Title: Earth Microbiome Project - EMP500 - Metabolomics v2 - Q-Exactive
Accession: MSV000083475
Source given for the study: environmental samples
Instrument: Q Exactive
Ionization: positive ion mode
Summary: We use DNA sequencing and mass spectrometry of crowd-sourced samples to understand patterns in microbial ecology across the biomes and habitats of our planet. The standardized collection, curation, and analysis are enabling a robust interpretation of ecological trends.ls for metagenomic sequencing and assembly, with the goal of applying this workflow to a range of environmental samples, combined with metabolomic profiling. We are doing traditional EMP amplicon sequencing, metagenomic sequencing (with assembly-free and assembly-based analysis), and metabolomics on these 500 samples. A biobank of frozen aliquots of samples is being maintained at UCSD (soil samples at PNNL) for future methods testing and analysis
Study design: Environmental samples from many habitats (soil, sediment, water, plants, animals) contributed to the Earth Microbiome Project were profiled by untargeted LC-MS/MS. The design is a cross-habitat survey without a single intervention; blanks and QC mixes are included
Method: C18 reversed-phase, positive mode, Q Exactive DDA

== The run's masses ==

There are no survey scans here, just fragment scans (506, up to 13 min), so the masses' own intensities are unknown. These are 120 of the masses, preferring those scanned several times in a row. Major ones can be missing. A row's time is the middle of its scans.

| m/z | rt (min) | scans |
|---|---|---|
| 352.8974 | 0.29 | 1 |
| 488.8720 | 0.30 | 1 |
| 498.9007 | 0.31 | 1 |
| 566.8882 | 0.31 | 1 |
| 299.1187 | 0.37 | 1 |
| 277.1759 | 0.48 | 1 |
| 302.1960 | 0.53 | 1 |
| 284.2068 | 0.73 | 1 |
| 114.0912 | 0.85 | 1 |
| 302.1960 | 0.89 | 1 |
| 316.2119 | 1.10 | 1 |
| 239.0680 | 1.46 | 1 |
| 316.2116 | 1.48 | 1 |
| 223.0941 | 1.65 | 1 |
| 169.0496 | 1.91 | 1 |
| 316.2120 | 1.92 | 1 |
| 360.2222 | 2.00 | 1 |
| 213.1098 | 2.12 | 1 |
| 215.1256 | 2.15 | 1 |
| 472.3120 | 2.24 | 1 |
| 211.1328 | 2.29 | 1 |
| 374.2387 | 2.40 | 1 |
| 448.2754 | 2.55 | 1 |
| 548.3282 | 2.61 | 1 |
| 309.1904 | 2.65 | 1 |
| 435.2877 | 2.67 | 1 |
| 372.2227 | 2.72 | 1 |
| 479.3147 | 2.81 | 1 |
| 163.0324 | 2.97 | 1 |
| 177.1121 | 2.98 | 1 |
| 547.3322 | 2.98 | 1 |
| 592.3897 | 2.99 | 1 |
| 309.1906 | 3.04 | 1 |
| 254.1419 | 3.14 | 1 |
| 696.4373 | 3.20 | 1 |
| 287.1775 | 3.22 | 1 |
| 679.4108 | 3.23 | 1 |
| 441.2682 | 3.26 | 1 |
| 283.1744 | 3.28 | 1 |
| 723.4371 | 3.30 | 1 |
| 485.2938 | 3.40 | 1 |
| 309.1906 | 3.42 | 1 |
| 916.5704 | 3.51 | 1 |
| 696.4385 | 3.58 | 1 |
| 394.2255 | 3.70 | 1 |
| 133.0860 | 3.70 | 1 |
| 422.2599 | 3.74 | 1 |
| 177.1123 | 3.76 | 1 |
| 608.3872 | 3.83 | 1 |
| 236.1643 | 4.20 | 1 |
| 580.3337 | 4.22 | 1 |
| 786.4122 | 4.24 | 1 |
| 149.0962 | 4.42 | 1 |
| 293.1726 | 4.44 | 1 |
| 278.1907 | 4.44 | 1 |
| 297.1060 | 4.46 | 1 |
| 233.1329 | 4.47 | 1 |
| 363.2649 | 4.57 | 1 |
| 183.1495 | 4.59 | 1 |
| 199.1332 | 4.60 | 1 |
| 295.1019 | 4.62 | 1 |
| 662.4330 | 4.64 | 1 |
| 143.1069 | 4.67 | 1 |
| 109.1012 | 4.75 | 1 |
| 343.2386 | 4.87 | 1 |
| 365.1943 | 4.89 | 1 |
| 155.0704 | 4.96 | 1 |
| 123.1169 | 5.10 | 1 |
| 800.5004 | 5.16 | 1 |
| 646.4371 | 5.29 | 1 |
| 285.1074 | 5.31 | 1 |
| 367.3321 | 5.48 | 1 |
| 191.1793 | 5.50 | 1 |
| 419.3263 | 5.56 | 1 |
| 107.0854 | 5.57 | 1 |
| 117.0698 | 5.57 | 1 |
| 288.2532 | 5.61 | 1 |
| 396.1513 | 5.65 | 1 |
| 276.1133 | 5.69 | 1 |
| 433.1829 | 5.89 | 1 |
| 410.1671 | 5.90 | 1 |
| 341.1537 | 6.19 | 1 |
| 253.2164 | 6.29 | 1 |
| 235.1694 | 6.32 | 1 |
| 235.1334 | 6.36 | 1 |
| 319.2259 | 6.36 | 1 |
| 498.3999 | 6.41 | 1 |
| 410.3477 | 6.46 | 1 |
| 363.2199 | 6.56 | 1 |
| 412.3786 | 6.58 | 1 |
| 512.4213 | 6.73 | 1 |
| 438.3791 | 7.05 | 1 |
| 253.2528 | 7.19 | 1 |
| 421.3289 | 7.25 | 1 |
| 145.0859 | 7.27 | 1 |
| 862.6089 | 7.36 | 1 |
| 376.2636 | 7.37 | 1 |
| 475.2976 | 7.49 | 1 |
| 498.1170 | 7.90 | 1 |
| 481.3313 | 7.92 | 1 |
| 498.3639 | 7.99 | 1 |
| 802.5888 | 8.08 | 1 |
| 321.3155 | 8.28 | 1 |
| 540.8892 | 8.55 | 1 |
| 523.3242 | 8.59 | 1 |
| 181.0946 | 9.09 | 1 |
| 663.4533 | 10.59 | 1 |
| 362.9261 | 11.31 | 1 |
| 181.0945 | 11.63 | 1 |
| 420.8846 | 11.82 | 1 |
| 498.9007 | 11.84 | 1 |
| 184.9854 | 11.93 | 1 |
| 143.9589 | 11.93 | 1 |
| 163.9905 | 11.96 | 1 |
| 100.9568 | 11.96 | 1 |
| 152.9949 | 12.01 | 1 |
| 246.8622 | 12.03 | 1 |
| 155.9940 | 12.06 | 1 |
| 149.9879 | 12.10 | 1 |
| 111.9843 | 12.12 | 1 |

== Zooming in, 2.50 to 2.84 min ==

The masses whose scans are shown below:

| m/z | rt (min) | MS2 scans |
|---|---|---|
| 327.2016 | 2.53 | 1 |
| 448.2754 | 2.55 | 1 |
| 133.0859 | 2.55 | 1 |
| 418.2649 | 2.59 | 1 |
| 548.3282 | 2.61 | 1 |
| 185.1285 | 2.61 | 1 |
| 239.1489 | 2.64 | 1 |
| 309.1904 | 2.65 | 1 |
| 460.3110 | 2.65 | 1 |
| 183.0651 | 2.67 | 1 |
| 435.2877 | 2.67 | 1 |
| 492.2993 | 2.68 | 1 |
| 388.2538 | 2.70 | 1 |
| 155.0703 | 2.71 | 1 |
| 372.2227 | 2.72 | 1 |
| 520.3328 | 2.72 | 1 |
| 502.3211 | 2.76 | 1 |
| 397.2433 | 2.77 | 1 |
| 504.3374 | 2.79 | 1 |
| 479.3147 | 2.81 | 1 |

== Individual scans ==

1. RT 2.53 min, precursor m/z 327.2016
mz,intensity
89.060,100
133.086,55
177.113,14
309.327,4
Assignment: C14H30O8, seen as [M+H]+; assigned to heptaethylene glycol, OCCOCCOCCOCCOCCOCCOCCO. (p = 0.97).
Structure candidates for C14H30O8 [M+H]+, most likely first: heptaethylene glycol, OCCOCCOCCOCCOCCOCCOCCO 0.97; not listed 0.03
Fragment ions: 89.060 = C4H9O2+ from *CCOCCO; 133.086 = C6H13O3+ from *CCOCCOCCO; 177.113 = C8H17O4+ from *CCOCCOCCOCCO

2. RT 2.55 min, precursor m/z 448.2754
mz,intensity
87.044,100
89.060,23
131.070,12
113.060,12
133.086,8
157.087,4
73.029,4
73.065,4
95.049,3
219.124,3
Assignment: Ion formula probably C18H42NO11+. (p = 0.66).
Fragment ions: 87.044 = C4H7O2+; 89.060 = C4H9O2+; 113.060 = C6H9O2+; 131.070 = C6H11O3+; 133.086 = C6H13O3+; 157.087 = C8H13O3+

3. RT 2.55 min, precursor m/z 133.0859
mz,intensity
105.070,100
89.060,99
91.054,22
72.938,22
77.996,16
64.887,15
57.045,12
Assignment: Fragments with one fitting formula: 89.060 C4H9O2+, 57.045 C2H5N2+. Possible markers: 89.060 (polyethylene glycol unit).

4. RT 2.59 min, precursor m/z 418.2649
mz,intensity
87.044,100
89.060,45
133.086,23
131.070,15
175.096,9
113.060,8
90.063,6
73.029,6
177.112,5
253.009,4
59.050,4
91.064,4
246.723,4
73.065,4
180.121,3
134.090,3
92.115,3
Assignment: Ion formula probably C17H40NO10+. (p = 0.67).
Fragment ions: 73.029 = C3H5O2+; 87.044 = C4H7O2+; 89.060 = C4H9O2+; 113.060 = C6H9O2+; 131.070 = C6H11O3+; 133.086 = C6H13O3+; 175.096 = C8H15O4+; 177.112 = C8H17O4+

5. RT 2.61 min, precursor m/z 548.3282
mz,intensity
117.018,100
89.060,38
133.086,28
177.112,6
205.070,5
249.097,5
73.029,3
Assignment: Ion formula probably C23H50NO13+. This spectrum alone may not be enough to confirm it. (p = 0.62).
Structure candidates for C23H46O13 [M+NH4]+, most likely first: O=COCCOCCOCCOCCOCCOCCOCCOCCOCCOCCOCCO (in silico) 0.11; not listed 0.89
Fragment ions: 89.060 = C4H9O2+; 117.018 = C4H5O4+; 133.086 = C6H13O3+; 177.112 = C8H17O4+; 205.070 = C8H13O6+; 249.097 = C10H17O7+

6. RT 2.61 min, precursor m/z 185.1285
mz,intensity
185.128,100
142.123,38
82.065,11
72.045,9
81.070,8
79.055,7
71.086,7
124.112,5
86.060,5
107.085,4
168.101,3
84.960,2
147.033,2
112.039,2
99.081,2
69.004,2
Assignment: Composition C9H17N2O2+; not identified further. (p = 0.95).
Fragment ions: 71.086 = C5H11+; 72.045 = C3H6NO+; 79.055 = C6H7+; 81.070 = C6H9+; 82.065 = C5H8N+; 86.060 = C4H8NO+; 99.081 = C6H11O+; 107.085 = C8H11+; 112.039 = C5H6NO2+; 124.112 = C8H14N+; 142.123 = C8H16NO+; 168.101 = C9H14NO2+; 185.128 = C9H17N2O2+ (precursor)

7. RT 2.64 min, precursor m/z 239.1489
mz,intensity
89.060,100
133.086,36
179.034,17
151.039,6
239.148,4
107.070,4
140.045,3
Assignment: Likely pentaethylene glycol, OCCOCCOCCOCCOCCO or a close isomer (C10H22O6, [M+H]+). (p = 0.80).
Structure candidates for C10H22O6 [M+H]+, most likely first: pentaethylene glycol, OCCOCCOCCOCCOCCO 0.44; not listed 0.56
Fragment ions: 89.060 = C4H9O2+; 133.086 = C6H13O3+; 239.148 = C10H23O6+ (precursor)

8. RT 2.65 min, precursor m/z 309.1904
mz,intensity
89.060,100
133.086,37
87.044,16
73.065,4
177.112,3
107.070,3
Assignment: Ion C14H29O7+, likely [M+H]+ of C14H28O7; structure open. (p = 0.91).
Structure candidates, most likely first: 21-Crown-7, C1COCCOCCOCCOCCOCCOCCO1 as [M+H]+ 0.41; heptaethylene glycol, OCCOCCOCCOCCOCCOCCOCCO as [M+H-H2O]+ 0.40; not listed 0.19
Fragment ions: 87.044 = C4H7O2+; 89.060 = C4H9O2+; 133.086 = C6H13O3+

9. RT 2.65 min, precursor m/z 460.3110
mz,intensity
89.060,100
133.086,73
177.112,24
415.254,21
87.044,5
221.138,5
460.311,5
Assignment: Tentatively PEG-10EO, CCOCCOCCOCCOCCOCCOCCOCCOCCOCCO (C20H42O10, [M+NH4]+). (p = 0.55).
Structure candidates for C20H42O10 [M+NH4]+, most likely first: PEG-10EO, CCOCCOCCOCCOCCOCCOCCOCCOCCOCCO 0.55; not listed 0.45
Fragment ions: 87.044 = C4H7O2+; 89.060 = C4H9O2+; 133.086 = C6H13O3+; 177.112 = C8H17O4+; 221.138 = C10H21O5+; 415.254 = C18H39O10+; 460.311 = C20H46NO10+ (precursor)

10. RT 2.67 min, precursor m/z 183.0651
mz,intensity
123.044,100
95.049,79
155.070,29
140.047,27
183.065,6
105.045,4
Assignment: Neutral formula C9H10O4 ([M+H]+); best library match Syringaldehyde, SMILES Oc1c(OC)cc(C=O)cc1OC.
Fragment ions: 95.049 = C6H7O+; 123.044 = C7H7O2+; 140.047 = C7H8O3+•; 155.070 = C8H11O3+; 183.065 = C9H11O4+ (precursor)

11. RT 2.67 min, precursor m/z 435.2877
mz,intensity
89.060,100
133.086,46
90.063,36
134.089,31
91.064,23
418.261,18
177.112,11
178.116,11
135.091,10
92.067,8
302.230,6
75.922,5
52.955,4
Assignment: Neutral losses: NH3 to 418.261. Fragments with one fitting formula: 133.086 C6H13O3+, 89.060 C4H9O2+. Possible markers: 133.086 (polyethylene glycol unit), 89.060 (polyethylene glycol unit).

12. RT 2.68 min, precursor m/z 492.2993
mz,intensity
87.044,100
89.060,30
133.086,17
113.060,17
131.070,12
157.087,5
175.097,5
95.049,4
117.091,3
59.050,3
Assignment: Tentatively OCCOCCOCCOCCOCCOOCCOCCOCCOCCOCCO or a related isomer (C20H42O12, [M+NH4]+). (p = 0.52).
Structure candidates for C20H42O12 [M+NH4]+, most likely first: OCCOCCOCCOCCOCCOOCCOCCOCCOCCOCCO 0.20; not listed 0.80
Fragment ions: 87.044 = C4H7O2+; 89.060 = C4H9O2+; 113.060 = C6H9O2+; 131.070 = C6H11O3+; 133.086 = C6H13O3+; 157.087 = C8H13O3+; 175.097 = C8H15O4+

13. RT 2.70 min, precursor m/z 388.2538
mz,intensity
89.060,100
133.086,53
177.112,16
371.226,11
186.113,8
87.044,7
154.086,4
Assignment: Likely Octaethylene glycol, OCCOCCOCCOCCOCCOCCOCCOCCO (C16H34O9, [M+NH4]+). (p = 0.89).
Structure candidates for C16H34O9 [M+NH4]+, most likely first: Octaethylene glycol, OCCOCCOCCOCCOCCOCCOCCOCCO 0.89; not listed 0.11
Fragment ions: 87.044 = C4H7O2+; 89.060 = C4H9O2+ from *CCOCCO; 133.086 = C6H13O3+ from *CCOCCOCCO; 177.112 = C8H17O4+ from *CCOCCOCCOCCO; 186.113 = C9H16NO3+

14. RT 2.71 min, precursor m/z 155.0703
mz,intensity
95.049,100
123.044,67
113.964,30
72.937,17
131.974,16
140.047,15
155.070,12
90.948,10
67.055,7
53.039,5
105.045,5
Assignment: Composition C8H11O3+; not identified further. Possibly formed in the source. (p = 1.00).
Fragment ions: 53.039 = C4H5+; 67.055 = C5H7+; 95.049 = C6H7O+; 123.044 = C7H7O2+; 140.047 = C7H8O3+•; 155.070 = C8H11O3+ (precursor)

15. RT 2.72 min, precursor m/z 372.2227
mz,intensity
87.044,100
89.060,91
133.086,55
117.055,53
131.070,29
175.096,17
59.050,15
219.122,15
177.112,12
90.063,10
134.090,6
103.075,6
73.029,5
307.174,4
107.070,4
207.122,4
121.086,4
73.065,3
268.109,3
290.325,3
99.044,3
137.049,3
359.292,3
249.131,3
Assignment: Ion C15H34NO9+, likely [M+NH4]+ of C15H30O9; structure open. (p = 0.85).
Structure candidates for C15H30O9 [M+NH4]+, most likely first: O=C(O)CCOCCOCCOCCOCCOCCOCCO 0.12; CC(=O)OCCOCCOCCOCCOCCOCCOCO (in silico) 0.05; CC(=O)OCOCCOCCOCCOCCOCCOCCO (in silico) 0.04; not listed 0.79
Fragment ions: 59.050 = C3H7O+; 73.029 = C3H5O2+; 87.044 = C4H7O2+; 89.060 = C4H9O2+; 103.075 = C5H11O2+; 107.070 = C4H11O3+; 117.055 = C5H9O3+; 131.070 = C6H11O3+; 133.086 = C6H13O3+; 175.096 = C8H15O4+; 177.112 = C8H17O4+; 307.174 = C14H27O7+

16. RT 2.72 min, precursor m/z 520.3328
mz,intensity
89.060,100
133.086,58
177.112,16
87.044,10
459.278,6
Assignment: Putatively undecaethylene glycol (C22H46O12, [M+NH4]+): OCCOCCOCCOCCOCCOCCOCCOCCOCCOCCOCCO.
Fragment ions: 87.044 = C4H7O2+; 89.060 = C4H9O2+ from *CCOCCO; 133.086 = C6H13O3+ from *CCOCCOCCO; 177.112 = C8H17O4+ from *CCOCCOCCOCCO

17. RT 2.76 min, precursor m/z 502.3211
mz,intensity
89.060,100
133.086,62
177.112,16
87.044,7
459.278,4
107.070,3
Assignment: Composition C22H48NO11+; not identified further. (p = 1.00).
Structure candidates, most likely first: NCCOCCOCCOCCOCCOCCOCCOCCOCCOCCOCCO as [M+H]+ 0.14; C=COCCOCCOCCOCCOCCOCCOCCOCCOCCOCCO as [M+NH4]+ 0.14; 1,4,7,10,13,16,19,22,25,28,31-undecaoxacyclotritriacontane, C1COCCOCCOCCOCCOCCOCCOCCOCCOCCOCCO1 as [M+NH4]+ 0.06; CC(C)(C)OC(=O)COCCOCCOCCOCCOCCOCCOCCOCCO as [M+NH4]+ 0.03; not listed 0.63
Fragment ions: 87.044 = C4H7O2+; 89.060 = C4H9O2+; 133.086 = C6H13O3+; 177.112 = C8H17O4+

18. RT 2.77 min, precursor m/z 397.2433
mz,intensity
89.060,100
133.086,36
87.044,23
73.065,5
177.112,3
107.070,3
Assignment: Ion formula probably C18H37O9+. (p = 0.90).
Structure candidates, most likely first: Nonaethylene glycol, OCCOCCOCCOCCOCCOCCOCCOCCOCCO as [M+H-H2O]+ 0.29; C=COCCOCCOCCOCCOCCOCCOCCOCCO as [M+H]+ 0.23; 1,4,7,10,13,16,19,22,25-nonaoxacycloheptacosane, C1COCCOCCOCCOCCOCCOCCOCCOCCO1 as [M+H]+ 0.11; CCOCCOCCOCCOCCOCCOCCOCCC(=O)OC as [M+H]+ 0.06; not listed 0.31
Fragment ions: 73.065 = C4H9O+; 87.044 = C4H7O2+; 89.060 = C4H9O2+; 133.086 = C6H13O3+

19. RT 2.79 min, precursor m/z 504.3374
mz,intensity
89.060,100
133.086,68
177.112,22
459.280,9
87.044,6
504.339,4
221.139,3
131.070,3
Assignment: Tentatively CCOCCOCCOCCOCCOCCOCCOCCOCCOCCOCCO (C22H46O11, [M+NH4]+). (p = 0.64).
Structure candidates for C22H46O11 [M+NH4]+, most likely first: CCOCCOCCOCCOCCOCCOCCOCCOCCOCCOCCO 0.64; OCCOCCOCCOCCOCCCCOCCOCCOCCOCCOCCO 0.03; not listed 0.33
Fragment ions: 87.044 = C4H7O2+; 89.060 = C4H9O2+; 133.086 = C6H13O3+; 177.112 = C8H17O4+; 459.280 = C20H43O11+; 504.339 = C22H50NO11+ (precursor)

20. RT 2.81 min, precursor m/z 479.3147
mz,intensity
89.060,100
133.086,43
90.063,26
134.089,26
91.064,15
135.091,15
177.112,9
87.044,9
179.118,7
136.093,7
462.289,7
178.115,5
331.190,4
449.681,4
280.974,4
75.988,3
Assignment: Fragments with one fitting formula: 133.086 C6H13O3+, 89.060 C4H9O2+, 87.044 C4H7O2+. Possible markers: 133.086 (polyethylene glycol unit), 89.060 (polyethylene glycol unit).

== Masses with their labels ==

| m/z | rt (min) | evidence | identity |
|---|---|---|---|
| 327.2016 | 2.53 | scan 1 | heptaethylene glycol, C14H30O8 [M+H]+, usually a lab contaminant |
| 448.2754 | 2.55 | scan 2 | tentatively C18H42NO11+ |
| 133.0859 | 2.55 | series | likely an ethoxylated polymer, one of a series 44.026 Da apart in neutral mass |
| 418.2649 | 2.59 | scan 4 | tentatively C17H40NO10+ |
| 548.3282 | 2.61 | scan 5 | tentatively C23H50NO13+ |
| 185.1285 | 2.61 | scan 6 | C9H17N2O2+ |
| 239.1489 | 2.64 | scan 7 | likely pentaethylene glycol or an isomer, C10H22O6 [M+H]+, usually a lab contaminant |
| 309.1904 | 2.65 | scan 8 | probably C14H28O7 [M+H]+, in a PEG-type series, so probably a contaminant |
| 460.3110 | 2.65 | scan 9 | tentatively PEG-10EO, C20H42O10 [M+NH4]+, usually a lab contaminant |
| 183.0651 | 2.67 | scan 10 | putatively Syringaldehyde, C9H10O4 [M+H]+ |
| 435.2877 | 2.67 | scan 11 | no label |
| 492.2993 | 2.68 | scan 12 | tentatively OCCOCCOCCOCCOCCOOCCOCCOCCOCCOCCO or an isomer, C20H42O12 [M+NH4]+, usually a lab contaminant |
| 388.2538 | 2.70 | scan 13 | likely Octaethylene glycol, C16H34O9 [M+NH4]+, usually a lab contaminant |
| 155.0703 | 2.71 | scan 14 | C8H11O3+ |
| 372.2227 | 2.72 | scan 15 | probably C15H30O9 [M+NH4]+ |
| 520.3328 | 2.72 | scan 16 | putatively undecaethylene glycol, C22H46O12 [M+NH4]+, usually a lab contaminant |
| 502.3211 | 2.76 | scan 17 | C22H48NO11+ |
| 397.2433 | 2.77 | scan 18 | tentatively C18H37O9+ |
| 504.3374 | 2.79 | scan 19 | tentatively CCOCCOCCOCCOCCOCCOCCOCCOCCOCCOCCO, C22H46O11 [M+NH4]+, usually a lab contaminant |
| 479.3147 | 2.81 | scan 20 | no label |